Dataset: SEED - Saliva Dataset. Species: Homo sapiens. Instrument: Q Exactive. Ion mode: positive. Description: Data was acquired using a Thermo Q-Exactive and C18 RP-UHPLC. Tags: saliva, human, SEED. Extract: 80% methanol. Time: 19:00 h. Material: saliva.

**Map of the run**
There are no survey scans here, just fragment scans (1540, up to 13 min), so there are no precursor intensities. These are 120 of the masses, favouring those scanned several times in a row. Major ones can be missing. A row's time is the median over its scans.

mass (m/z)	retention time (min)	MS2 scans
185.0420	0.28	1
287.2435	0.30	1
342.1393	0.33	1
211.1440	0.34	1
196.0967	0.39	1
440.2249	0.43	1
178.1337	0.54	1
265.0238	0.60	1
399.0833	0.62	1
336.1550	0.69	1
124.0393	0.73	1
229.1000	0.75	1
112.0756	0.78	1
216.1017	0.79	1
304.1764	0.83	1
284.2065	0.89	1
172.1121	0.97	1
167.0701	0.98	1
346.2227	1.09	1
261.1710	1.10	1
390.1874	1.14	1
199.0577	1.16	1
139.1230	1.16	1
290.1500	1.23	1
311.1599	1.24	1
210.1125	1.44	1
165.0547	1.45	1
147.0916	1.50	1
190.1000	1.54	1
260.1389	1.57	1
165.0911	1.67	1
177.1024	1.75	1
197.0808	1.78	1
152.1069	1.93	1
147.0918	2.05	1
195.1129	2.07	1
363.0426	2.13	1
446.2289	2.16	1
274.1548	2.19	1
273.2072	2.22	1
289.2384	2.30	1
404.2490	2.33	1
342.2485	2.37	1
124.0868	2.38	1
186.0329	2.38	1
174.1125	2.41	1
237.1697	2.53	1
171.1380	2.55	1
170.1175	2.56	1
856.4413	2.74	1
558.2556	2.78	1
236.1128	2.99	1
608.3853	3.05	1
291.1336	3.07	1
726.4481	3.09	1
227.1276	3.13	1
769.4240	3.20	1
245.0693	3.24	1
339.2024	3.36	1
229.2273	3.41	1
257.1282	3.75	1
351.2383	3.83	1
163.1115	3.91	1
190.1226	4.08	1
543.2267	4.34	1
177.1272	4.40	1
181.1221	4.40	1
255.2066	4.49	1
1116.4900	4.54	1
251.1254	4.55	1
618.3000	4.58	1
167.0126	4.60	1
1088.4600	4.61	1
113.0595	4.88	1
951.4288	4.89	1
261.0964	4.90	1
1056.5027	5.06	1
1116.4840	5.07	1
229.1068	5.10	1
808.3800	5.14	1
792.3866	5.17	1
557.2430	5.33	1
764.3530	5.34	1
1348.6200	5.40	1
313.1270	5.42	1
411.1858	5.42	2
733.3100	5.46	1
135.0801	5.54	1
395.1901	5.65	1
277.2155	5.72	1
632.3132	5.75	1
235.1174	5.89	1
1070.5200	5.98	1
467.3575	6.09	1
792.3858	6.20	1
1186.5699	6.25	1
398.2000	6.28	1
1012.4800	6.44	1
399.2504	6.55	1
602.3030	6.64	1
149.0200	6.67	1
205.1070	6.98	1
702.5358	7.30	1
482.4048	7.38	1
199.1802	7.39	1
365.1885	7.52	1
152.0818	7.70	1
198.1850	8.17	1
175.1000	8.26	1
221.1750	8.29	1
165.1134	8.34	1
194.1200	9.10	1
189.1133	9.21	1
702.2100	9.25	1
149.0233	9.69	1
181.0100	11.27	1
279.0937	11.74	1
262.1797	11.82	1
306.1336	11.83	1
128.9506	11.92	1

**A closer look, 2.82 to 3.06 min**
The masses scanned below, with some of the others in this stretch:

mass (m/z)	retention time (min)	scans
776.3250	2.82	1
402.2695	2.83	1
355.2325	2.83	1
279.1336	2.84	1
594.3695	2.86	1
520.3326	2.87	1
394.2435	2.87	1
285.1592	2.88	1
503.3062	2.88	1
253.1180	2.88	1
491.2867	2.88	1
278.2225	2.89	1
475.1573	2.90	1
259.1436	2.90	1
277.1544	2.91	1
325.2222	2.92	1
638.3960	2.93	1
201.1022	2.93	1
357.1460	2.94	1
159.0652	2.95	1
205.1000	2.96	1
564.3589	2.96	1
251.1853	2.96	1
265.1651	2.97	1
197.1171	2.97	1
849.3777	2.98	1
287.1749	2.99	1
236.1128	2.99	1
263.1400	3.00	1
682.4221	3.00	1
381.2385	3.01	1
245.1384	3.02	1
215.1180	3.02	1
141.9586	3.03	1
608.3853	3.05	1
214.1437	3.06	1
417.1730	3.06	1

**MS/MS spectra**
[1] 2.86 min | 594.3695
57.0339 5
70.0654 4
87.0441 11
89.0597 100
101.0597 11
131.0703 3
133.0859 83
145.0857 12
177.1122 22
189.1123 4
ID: C25H56NO14+; most likely C25H52O14 as [M+NH4]+. No structure assigned. Class: Glycerolipids.
Candidates for C25H52O14 [M+NH4]+, with the chance of each: OCCOCCOCCOCCOCCOCCOCC(O)COCCOCCOCCOCCOCCO (in silico): 7%; OCCOCCOCCOCCOCCOCCOCCOCCOCCOCCOCCOCC(O)CO (in silico): 5%; COC(O)COCCOCCOCCOCCOCCOCCOCCOCCOCCOCCOCCO: 4%; OCCOCCOCCOCCOCCOCCOCCOCC(O)COCCOCCOCCOCCO (in silico): 3%; not listed: 81%
Peak assignments: 189.1123: C9H17O4+; 177.1122: C8H17O4+; 145.0857: C7H13O3+; 133.0859: C6H13O3+; 101.0597: C5H9O2+; 89.0597: C4H9O2+; 87.0441: C4H7O2+; 57.0339: C3H5O+

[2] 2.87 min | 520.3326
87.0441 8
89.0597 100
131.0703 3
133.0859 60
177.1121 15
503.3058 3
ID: C22H46O12, seen as [M+NH4]+. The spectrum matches undecaethylene glycol, C(COCCOCCOCCO)OCCOCCOCCOCCOCCOCCOCCO (MSI level 2). Isomers are not excluded. Class: Organooxygen compounds.
Peak assignments: 503.3058: C22H47O12+; 177.1121: C8H17O4+; 133.0859: C6H13O3+; 131.0703: C6H11O3+; 89.0597: C4H9O2+; 87.0441: C4H7O2+

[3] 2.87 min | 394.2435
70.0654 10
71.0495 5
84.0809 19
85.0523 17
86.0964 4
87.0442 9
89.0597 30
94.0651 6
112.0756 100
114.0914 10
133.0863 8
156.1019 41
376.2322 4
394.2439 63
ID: The ion is best explained as C18H36NO8+.
Peak assignments: 394.2439: C18H36NO8+ (precursor); 156.1019: C8H14NO2+; 133.0863: C6H13O3+; 114.0914: C6H12NO+; 112.0756: C6H10NO+; 94.0651: C6H8N+; 89.0597: C4H9O2+; 87.0442: C4H7O2+; 84.0809: C5H10N+; 71.0495: C4H7O+; 70.0654: C4H8N+

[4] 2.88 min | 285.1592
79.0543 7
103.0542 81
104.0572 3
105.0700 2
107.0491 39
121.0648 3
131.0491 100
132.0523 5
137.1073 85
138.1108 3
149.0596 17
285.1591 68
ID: The ion is C17H21N2O2+.
Peak assignments: 285.1591: C17H21N2O2+ (precursor); 149.0596: C9H9O2+; 137.1073: C8H13N2+; 131.0491: C9H7O+; 107.0491: C7H7O+; 103.0542: C8H7+; 79.0543: C6H7+

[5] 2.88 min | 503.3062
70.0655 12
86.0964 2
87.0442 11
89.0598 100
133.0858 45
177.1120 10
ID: Appears at about the same time as scan 2, and the two masses fit one molecule, C22H46O12, as [M+NH4]+ there and [M+H]+ here. Going by this scan only: Low-mass fragments fit 133.0858 C6H13O3+, 89.0598 C4H9O2+, 87.0442 C4H7O2+, 70.0655 C4H8N+. Possible markers: 133.0858 (polyethylene glycol unit), 89.0598 (polyethylene glycol unit). Formula candidates: C23H43N4O8+ 0.10. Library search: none.

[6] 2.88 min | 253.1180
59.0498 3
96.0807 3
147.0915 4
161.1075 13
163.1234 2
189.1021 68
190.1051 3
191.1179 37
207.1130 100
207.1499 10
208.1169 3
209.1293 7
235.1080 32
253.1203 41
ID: C12H17N2O4+; most likely C12H16N2O4 as [M+H]+. No structure assigned.
Candidates for C12H16N2O4 [M+H]+, with the chance of each: 3-ethyl-2,5-pyrazinedipropanoic acid, CCc1nc(CCC(=O)O)cnc1CCC(=O)O: 13%; O=C(O)C1=C(C2NCCCC2C(=O)O)NCC=C1: 3%; not listed: 84%
Peak assignments: 253.1203: C12H17N2O4+ (precursor); 235.1080: C12H15N2O3+; 209.1293: C11H17N2O2+; 207.1130: C11H15N2O2+; 191.1179: C11H15N2O+; 189.1021: C11H13N2O+; 161.1075: C10H13N2+

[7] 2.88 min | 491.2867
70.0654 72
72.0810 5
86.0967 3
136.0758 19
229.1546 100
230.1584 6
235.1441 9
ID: The ion is C25H39N4O6+. Class: Carboxylic acids and derivatives.
Peak assignments: 235.1441: C13H19N2O2+; 229.1546: C11H21N2O3+; 136.0758: C8H10NO+; 72.0810: C4H10N+; 70.0654: C4H8N+

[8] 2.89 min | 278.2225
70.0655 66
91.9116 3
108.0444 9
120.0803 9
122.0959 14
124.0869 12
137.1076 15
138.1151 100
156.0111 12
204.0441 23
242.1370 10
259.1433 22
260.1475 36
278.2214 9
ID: Low-mass fragments fit 137.1076 C8H13N2+, 124.0869 C6H10N3+, 122.0959 C8H12N+, 120.0803 C8H10N+, 108.0444 C6H6NO+, 70.0655 C4H8N+. Possible markers: 70.0655 (proline immonium). No formula scored well. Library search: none.

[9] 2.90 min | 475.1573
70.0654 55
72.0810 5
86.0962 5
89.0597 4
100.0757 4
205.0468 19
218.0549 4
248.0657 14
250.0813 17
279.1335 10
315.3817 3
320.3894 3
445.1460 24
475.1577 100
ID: Precursor loses CH2O to 445.1460. Low-mass fragments fit 100.0757 C5H10NO+, 89.0597 C4H9O2+, 86.0962 C5H12N+, 72.0810 C4H10N+, 70.0654 C4H8N+. Possible markers: 70.0654 (proline immonium). No formula scored well. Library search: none.

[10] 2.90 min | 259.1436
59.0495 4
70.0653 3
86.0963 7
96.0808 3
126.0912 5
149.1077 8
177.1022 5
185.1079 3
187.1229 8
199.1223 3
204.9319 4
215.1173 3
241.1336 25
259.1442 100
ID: Best ion formula, uncertain: C15H19N2O2+.
Peak assignments: 259.1442: C15H19N2O2+ (precursor); 241.1336: C15H17N2O+; 215.1173: C13H15N2O+; 199.1223: C13H15N2+; 187.1229: C12H15N2+; 185.1079: C12H13N2+; 177.1022: C10H13N2O+; 149.1077: C9H13N2+; 126.0912: C7H12NO+; 96.0808: C6H10N+; 86.0963: C5H12N+; 70.0653: C4H8N+; 59.0495: C3H7O+

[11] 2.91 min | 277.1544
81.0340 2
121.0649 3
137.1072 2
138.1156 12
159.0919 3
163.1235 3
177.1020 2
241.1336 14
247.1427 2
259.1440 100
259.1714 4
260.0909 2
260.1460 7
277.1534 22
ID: The ion is C15H21N2O3+.
Peak assignments: 277.1534: C15H21N2O3+ (precursor); 259.1440: C15H19N2O2+; 241.1336: C15H17N2O+

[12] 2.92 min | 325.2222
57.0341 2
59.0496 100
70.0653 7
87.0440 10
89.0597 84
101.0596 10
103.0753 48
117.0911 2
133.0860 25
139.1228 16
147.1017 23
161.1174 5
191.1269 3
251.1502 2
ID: C15H33O7+; most likely C15H32O7 as [M+H]+. No structure assigned. Class: Organooxygen compounds.
Candidates for C15H32O7 [M+H]+, with the chance of each: OCCCOCCCOCCCOCCOCCOCCO (in silico): 6%; CCOCCOCCOCCOCCOCCOCCOC: 5%; COCCOCCCOCCOCCOCCOCCOC (in silico): 3%; not listed: 86%
Peak assignments: 161.1174: C8H17O3+; 147.1017: C7H15O3+; 133.0860: C6H13O3+; 103.0753: C5H11O2+; 101.0596: C5H9O2+; 89.0597: C4H9O2+; 87.0440: C4H7O2+; 59.0496: C3H7O+

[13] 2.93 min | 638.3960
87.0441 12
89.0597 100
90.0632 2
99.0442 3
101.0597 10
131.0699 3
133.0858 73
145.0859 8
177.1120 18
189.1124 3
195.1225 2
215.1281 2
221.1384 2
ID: C27H60NO15+; most likely C27H56O15 as [M+NH4]+. No structure assigned. Class: Glycerolipids.
Candidates for C27H56O15 [M+NH4]+, with the chance of each: OCCOCCOCCOCCOCCOCCOCCOCCOCCOCCOCCOCOCCOCCO: 11%; OCCOCCOCCOCCOCCOCCOCC(O)COCCOCCOCCOCCOCCOCCO (in silico): 10%; not listed: 79%
Peak assignments: 177.1120: C8H17O4+; 145.0859: C7H13O3+; 133.0858: C6H13O3+; 101.0597: C5H9O2+; 89.0597: C4H9O2+; 87.0441: C4H7O2+

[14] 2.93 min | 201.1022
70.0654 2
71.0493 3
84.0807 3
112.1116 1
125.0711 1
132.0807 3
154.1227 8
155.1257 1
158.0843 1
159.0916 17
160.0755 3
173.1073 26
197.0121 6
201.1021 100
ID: The ion is C12H13N2O+.
Candidates for C12H14N2O2 [M+H-H2O]+, with the chance of each: 3-(5,6-dimethyl-1H-benzimidazol-2-yl)propanoic acid, Cc1cc2nc(CCC(=O)O)[nH]c2cc1C: 26%; not listed: 74%
Peak assignments: 201.1021: C12H13N2O+ (precursor); 173.1073: C11H13N2+; 160.0755: C10H10NO+; 159.0916: C10H11N2+; 132.0807: C9H10N+; 71.0493: C4H7O+; 70.0654: C4H8N+

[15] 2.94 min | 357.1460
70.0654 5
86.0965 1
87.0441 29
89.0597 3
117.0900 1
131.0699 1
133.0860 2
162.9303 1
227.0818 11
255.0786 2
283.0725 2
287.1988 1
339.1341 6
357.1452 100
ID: Low-mass fragments fit 133.0860 C6H13O3+, 89.0597 C4H9O2+, 87.0441 C4H7O2+, 70.0654 C4H8N+. Possible markers: 70.0654 (proline immonium). No formula scored well. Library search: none.

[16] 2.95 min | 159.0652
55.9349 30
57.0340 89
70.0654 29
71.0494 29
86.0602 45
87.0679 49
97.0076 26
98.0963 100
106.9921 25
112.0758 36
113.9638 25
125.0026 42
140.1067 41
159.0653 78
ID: Low-mass fragments fit 86.0602 C4H8NO+, 71.0494 C4H7O+, 57.0340 C3H5O+. No formula scored well. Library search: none.

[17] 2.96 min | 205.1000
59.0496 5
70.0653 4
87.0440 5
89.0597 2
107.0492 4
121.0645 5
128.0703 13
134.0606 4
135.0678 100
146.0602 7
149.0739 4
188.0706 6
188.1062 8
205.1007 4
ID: The ion is C8H17N2O2S+. This scan alone may not settle the call. Much of the strong signal is not assigned to this ion.

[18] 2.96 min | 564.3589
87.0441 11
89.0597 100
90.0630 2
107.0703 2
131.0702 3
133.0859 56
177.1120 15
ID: Level 2: dodecaethylene glycol | C24H50O13 | [M+NH4]+ | OCCOCCOCCOCCOCCOCCOCCOCCOCCOCCOCCOCCO Regioisomers cannot be ruled out by MS2. Belongs to Organic oxygen compounds / Organooxygen compounds.
Peak assignments: 177.1120: C8H17O4+; 133.0859: C6H13O3+; 131.0702: C6H11O3+; 89.0597: C4H9O2+; 87.0441: C4H7O2+

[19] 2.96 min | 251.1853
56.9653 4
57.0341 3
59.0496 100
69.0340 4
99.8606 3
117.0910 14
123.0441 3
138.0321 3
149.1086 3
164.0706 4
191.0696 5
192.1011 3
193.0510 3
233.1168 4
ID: Tentatively Tetrapropylene glycol, CC(O)COC(C)COC(C)COC(C)CO (C12H26O5, [M+H]+). Class: Organooxygen compounds.
Candidates for C12H26O5 [M+H]+, with the chance of each: Tetrapropylene glycol, CC(O)COC(C)COC(C)COC(C)CO: 51%; CC(O)COCC(C)OC(C)COCC(C)O: 7%; 1-[2-[2-(2-hydroxypropoxy)propoxy]propoxy]propan-2-ol, CC(O)COCC(C)OCC(C)OCC(C)O: 6%; 3-[3-[3-(3-hydroxypropoxy)propoxy]propoxy]propan-1-ol, OCCCOCCCOCCCOCCCO: 4%; not listed: 32%
Peak assignments: 117.0910: C6H13O2+; 59.0496: C3H7O+

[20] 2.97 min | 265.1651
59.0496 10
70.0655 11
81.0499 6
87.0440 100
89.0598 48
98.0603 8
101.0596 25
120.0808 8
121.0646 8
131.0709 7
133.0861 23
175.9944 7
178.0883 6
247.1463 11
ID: Low-mass fragments fit 133.0861 C6H13O3+, 131.0709 C6H11O3+, 120.0808 C8H10N+, 101.0596 C5H9O2+, 98.0603 C5H8NO+, 89.0598 C4H9O2+, 87.0440 C4H7O2+, 70.0655 C4H8N+, 59.0496 C3H7O+. Possible markers: 133.0861 (polyethylene glycol unit), 89.0598 (polyethylene glycol unit). No formula scored well. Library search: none.

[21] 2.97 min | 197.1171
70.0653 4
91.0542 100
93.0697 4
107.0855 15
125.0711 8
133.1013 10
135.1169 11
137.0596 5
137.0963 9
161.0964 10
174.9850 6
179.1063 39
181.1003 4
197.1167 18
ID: The ion is C11H17O3+.
Peak assignments: 197.1167: C11H17O3+ (precursor); 179.1063: C11H15O2+; 161.0964: C11H13O+; 137.0963: C9H13O+; 137.0596: C8H9O2+; 135.1169: C10H15+; 133.1013: C10H13+; 107.0855: C8H11+; 93.0697: C7H9+; 91.0542: C7H7+

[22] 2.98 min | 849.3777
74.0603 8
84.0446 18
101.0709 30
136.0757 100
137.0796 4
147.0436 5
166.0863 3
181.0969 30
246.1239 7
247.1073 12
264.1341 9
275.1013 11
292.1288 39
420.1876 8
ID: The ion is C41H53N8O12+. Class: Polypeptides.
Peak assignments: 292.1288: C14H18N3O4+; 275.1013: C12H13N5O3+•; 264.1341: C13H18N3O3+; 247.1073: C13H15N2O3+; 246.1239: C13H16N3O2+; 181.0969: C9H13N2O2+; 147.0436: C9H7O2+; 136.0757: C8H10NO+; 101.0709: C4H9N2O+; 84.0446: C4H6NO+; 74.0603: C3H8NO+

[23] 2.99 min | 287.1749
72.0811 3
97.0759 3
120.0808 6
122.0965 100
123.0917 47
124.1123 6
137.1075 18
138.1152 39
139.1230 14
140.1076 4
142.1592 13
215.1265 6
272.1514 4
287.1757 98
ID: C17H23N2O2+; most likely C17H22N2O2 as [M+H]+. No structure assigned.
Peak assignments: 287.1757: C17H23N2O2+ (precursor); 139.1230: C8H15N2+; 137.1075: C8H13N2+; 124.1123: C8H14N+; 123.0917: C7H11N2+; 122.0965: C8H12N+; 120.0808: C8H10N+

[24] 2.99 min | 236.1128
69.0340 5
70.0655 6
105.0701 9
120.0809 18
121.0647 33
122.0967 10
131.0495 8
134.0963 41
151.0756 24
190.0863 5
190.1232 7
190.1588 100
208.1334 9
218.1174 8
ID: The ion is C9H18NO6+. This scan alone may not settle the call.

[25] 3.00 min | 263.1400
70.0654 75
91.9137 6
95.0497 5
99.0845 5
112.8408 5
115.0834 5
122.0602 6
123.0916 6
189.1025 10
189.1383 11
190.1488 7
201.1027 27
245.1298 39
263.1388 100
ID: C14H19N2O3+; most likely C14H18N2O3 as [M+H]+. No structure assigned. This scan alone may not settle the call.
Candidates for C14H18N2O3 [M+H]+, with the chance of each: Prolylyphenylalanine, O=C(O)C(Cc1ccccc1)NC(=O)C1CCCN1: 23%; not listed: 77%
Peak assignments: 263.1388: C14H19N2O3+ (precursor); 201.1027: C12H13N2O+; 189.1383: C12H17N2+; 189.1025: C11H13N2O+; 123.0916: C7H11N2+; 122.0602: C7H8NO+; 95.0497: C6H7O+; 70.0654: C4H8N+

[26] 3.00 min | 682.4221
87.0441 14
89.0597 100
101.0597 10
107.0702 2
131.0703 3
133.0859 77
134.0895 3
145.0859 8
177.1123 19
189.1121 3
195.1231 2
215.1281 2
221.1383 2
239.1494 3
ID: C29H64NO16+; most likely C29H60O16 as [M+NH4]+. No structure assigned.
Candidates for C29H60O16 [M+NH4]+, with the chance of each: OCCOCCOCCOCCOCCOCCOCCOCC(O)COCCOCCOCCOCCOCCOCCO (in silico): 9%; COC(O)COCCOCCOCCOCCOCCOCCOCCOCCOCCOCCOCCOCCOCCO: 5%; OCCOCCOCCOCCOCCOCCOCC(O)CC(O)COCCOCCOCCOCCOCCOCCO (in silico): 3%; not listed: 83%
Peak assignments: 177.1123: C8H17O4+; 145.0859: C7H13O3+; 133.0859: C6H13O3+; 101.0597: C5H9O2+; 89.0597: C4H9O2+; 87.0441: C4H7O2+

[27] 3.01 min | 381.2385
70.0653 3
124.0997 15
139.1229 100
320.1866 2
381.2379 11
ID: Low-mass fragments fit 139.1229 C8H15N2+. Formula candidates: C20H33N2O5+ 0.59. If right, neutral C20H32N2O5, [M+H]+. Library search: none.

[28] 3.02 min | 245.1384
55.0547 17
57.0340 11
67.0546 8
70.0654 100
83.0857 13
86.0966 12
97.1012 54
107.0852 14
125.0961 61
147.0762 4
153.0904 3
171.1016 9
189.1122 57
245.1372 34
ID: Precursor loses C6H10O5 to 83.0857. Low-mass fragments fit 171.1016 C9H15O3+, 125.0961 C8H13O+, 107.0852 C8H11+, 97.1012 C7H13+, 86.0966 C5H12N+, 83.0857 C6H11+, 70.0654 C4H8N+, 67.0546 C5H7+, 57.0340 C3H5O+, 55.0547 C4H7+. Possible markers: 70.0654 (proline immonium). No formula scored well. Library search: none.

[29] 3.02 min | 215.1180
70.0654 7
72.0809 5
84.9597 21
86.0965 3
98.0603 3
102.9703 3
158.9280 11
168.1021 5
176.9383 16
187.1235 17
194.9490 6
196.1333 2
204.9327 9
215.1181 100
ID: Best ion formula, uncertain: C13H15N2O+. Another ion of the same compound would help confirm this.

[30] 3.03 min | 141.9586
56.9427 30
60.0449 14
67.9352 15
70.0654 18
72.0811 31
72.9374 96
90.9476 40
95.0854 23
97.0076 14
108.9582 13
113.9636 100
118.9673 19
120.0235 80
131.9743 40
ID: Likely inorganic or metal-containing ion.

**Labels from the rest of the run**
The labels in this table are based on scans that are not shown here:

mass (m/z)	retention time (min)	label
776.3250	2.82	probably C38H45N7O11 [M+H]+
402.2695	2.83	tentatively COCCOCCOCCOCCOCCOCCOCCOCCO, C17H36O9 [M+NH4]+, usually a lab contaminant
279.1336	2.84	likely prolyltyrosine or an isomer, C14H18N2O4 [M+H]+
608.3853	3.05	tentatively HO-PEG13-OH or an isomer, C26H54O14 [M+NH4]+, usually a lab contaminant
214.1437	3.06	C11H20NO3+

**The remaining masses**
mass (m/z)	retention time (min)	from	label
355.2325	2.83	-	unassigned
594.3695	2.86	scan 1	probably C25H52O14 [M+NH4]+, in a PEG-type series, so probably a contaminant
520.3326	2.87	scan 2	putatively undecaethylene glycol, C22H46O12 [M+NH4]+, usually a lab contaminant
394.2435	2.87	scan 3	C18H36NO8+
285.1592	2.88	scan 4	C17H21N2O2+
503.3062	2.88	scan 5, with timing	probably [M+H]+ of the molecule that gives 520.3326 (putatively undecaethylene glycol), usually a lab contaminant
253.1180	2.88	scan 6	probably C12H16N2O4 [M+H]+
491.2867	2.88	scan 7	C25H39N4O6+
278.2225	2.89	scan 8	unassigned
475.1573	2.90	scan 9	unassigned
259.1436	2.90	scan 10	tentatively C15H19N2O2+
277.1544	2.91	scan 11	C15H21N2O3+
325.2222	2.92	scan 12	probably C15H32O7 [M+H]+
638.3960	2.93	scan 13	probably C27H56O15 [M+NH4]+, in a PEG-type series, so probably a contaminant
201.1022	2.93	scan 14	C12H13N2O+
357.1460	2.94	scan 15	unassigned
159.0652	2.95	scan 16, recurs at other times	unassigned (perhaps background, or a peak's tail)
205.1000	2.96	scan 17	probably C8H17N2O2S+ (the spectrum may be mixed)
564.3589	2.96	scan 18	putatively dodecaethylene glycol, C24H50O13 [M+NH4]+, usually a lab contaminant
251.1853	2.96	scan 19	tentatively Tetrapropylene glycol, C12H26O5 [M+H]+, usually a lab contaminant
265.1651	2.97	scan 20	unassigned
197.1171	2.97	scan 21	C11H17O3+
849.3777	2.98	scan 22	C41H53N8O12+
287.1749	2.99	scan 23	probably C17H22N2O2 [M+H]+
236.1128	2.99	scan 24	probably C9H18NO6+
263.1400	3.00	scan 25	probably C14H18N2O3 [M+H]+
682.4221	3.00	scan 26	probably C29H60O16 [M+NH4]+, in a PEG-type series, so probably a contaminant
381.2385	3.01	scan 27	unassigned
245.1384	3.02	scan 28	unassigned
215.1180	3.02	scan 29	tentatively C13H15N2O+
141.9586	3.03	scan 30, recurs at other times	probably an inorganic or metal-containing ion (perhaps background, or a peak's tail)
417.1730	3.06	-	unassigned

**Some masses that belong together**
- At 2.87 min, 2 masses probably come from one molecule, putatively undecaethylene glycol (C22H46O12), usually a lab contaminant: 520.3326 [M+NH4]+ and 503.3062 [M+H]+.